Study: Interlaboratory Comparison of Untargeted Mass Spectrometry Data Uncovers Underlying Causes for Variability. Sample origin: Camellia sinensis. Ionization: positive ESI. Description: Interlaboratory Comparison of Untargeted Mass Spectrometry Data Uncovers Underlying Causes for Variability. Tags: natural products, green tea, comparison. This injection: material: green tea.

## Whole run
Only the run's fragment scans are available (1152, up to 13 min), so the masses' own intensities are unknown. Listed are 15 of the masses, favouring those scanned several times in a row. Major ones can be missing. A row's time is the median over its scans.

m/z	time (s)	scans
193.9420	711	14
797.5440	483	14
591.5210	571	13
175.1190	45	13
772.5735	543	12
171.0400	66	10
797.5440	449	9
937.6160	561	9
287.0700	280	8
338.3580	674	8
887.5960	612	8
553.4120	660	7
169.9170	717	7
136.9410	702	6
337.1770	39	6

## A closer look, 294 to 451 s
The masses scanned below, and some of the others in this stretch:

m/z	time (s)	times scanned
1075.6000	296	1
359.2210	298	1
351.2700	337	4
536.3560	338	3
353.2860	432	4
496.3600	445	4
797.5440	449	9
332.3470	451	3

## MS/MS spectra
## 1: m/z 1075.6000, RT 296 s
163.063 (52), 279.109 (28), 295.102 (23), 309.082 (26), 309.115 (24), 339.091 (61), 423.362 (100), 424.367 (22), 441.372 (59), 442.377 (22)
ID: Fragment formulas: 441.372 C30H49O2+, 423.362 C30H47O+, 339.091 C12H19O11+, 279.109 C11H19O8+. Ion formula probably C54H91O21+.

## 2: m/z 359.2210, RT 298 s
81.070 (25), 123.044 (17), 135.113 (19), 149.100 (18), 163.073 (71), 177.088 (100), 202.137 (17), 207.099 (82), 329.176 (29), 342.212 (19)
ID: Fragments: 329.176 C20H25O4+, 123.044 C7H7O2+, 81.070 C6H9+. Ion formula probably C22H31O4+.

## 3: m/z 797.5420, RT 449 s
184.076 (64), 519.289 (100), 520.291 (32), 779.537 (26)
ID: Peaks explained: 779.537 C43H76N2O8P+, 184.076 C12H10NO+. Ion formula probably C43H78N2O9P+.

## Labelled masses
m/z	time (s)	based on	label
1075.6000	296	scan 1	tentatively C54H91O21+
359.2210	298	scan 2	tentatively C22H31O4+
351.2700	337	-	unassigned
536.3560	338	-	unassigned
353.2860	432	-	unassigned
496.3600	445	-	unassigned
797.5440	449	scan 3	tentatively C43H78N2O9P+
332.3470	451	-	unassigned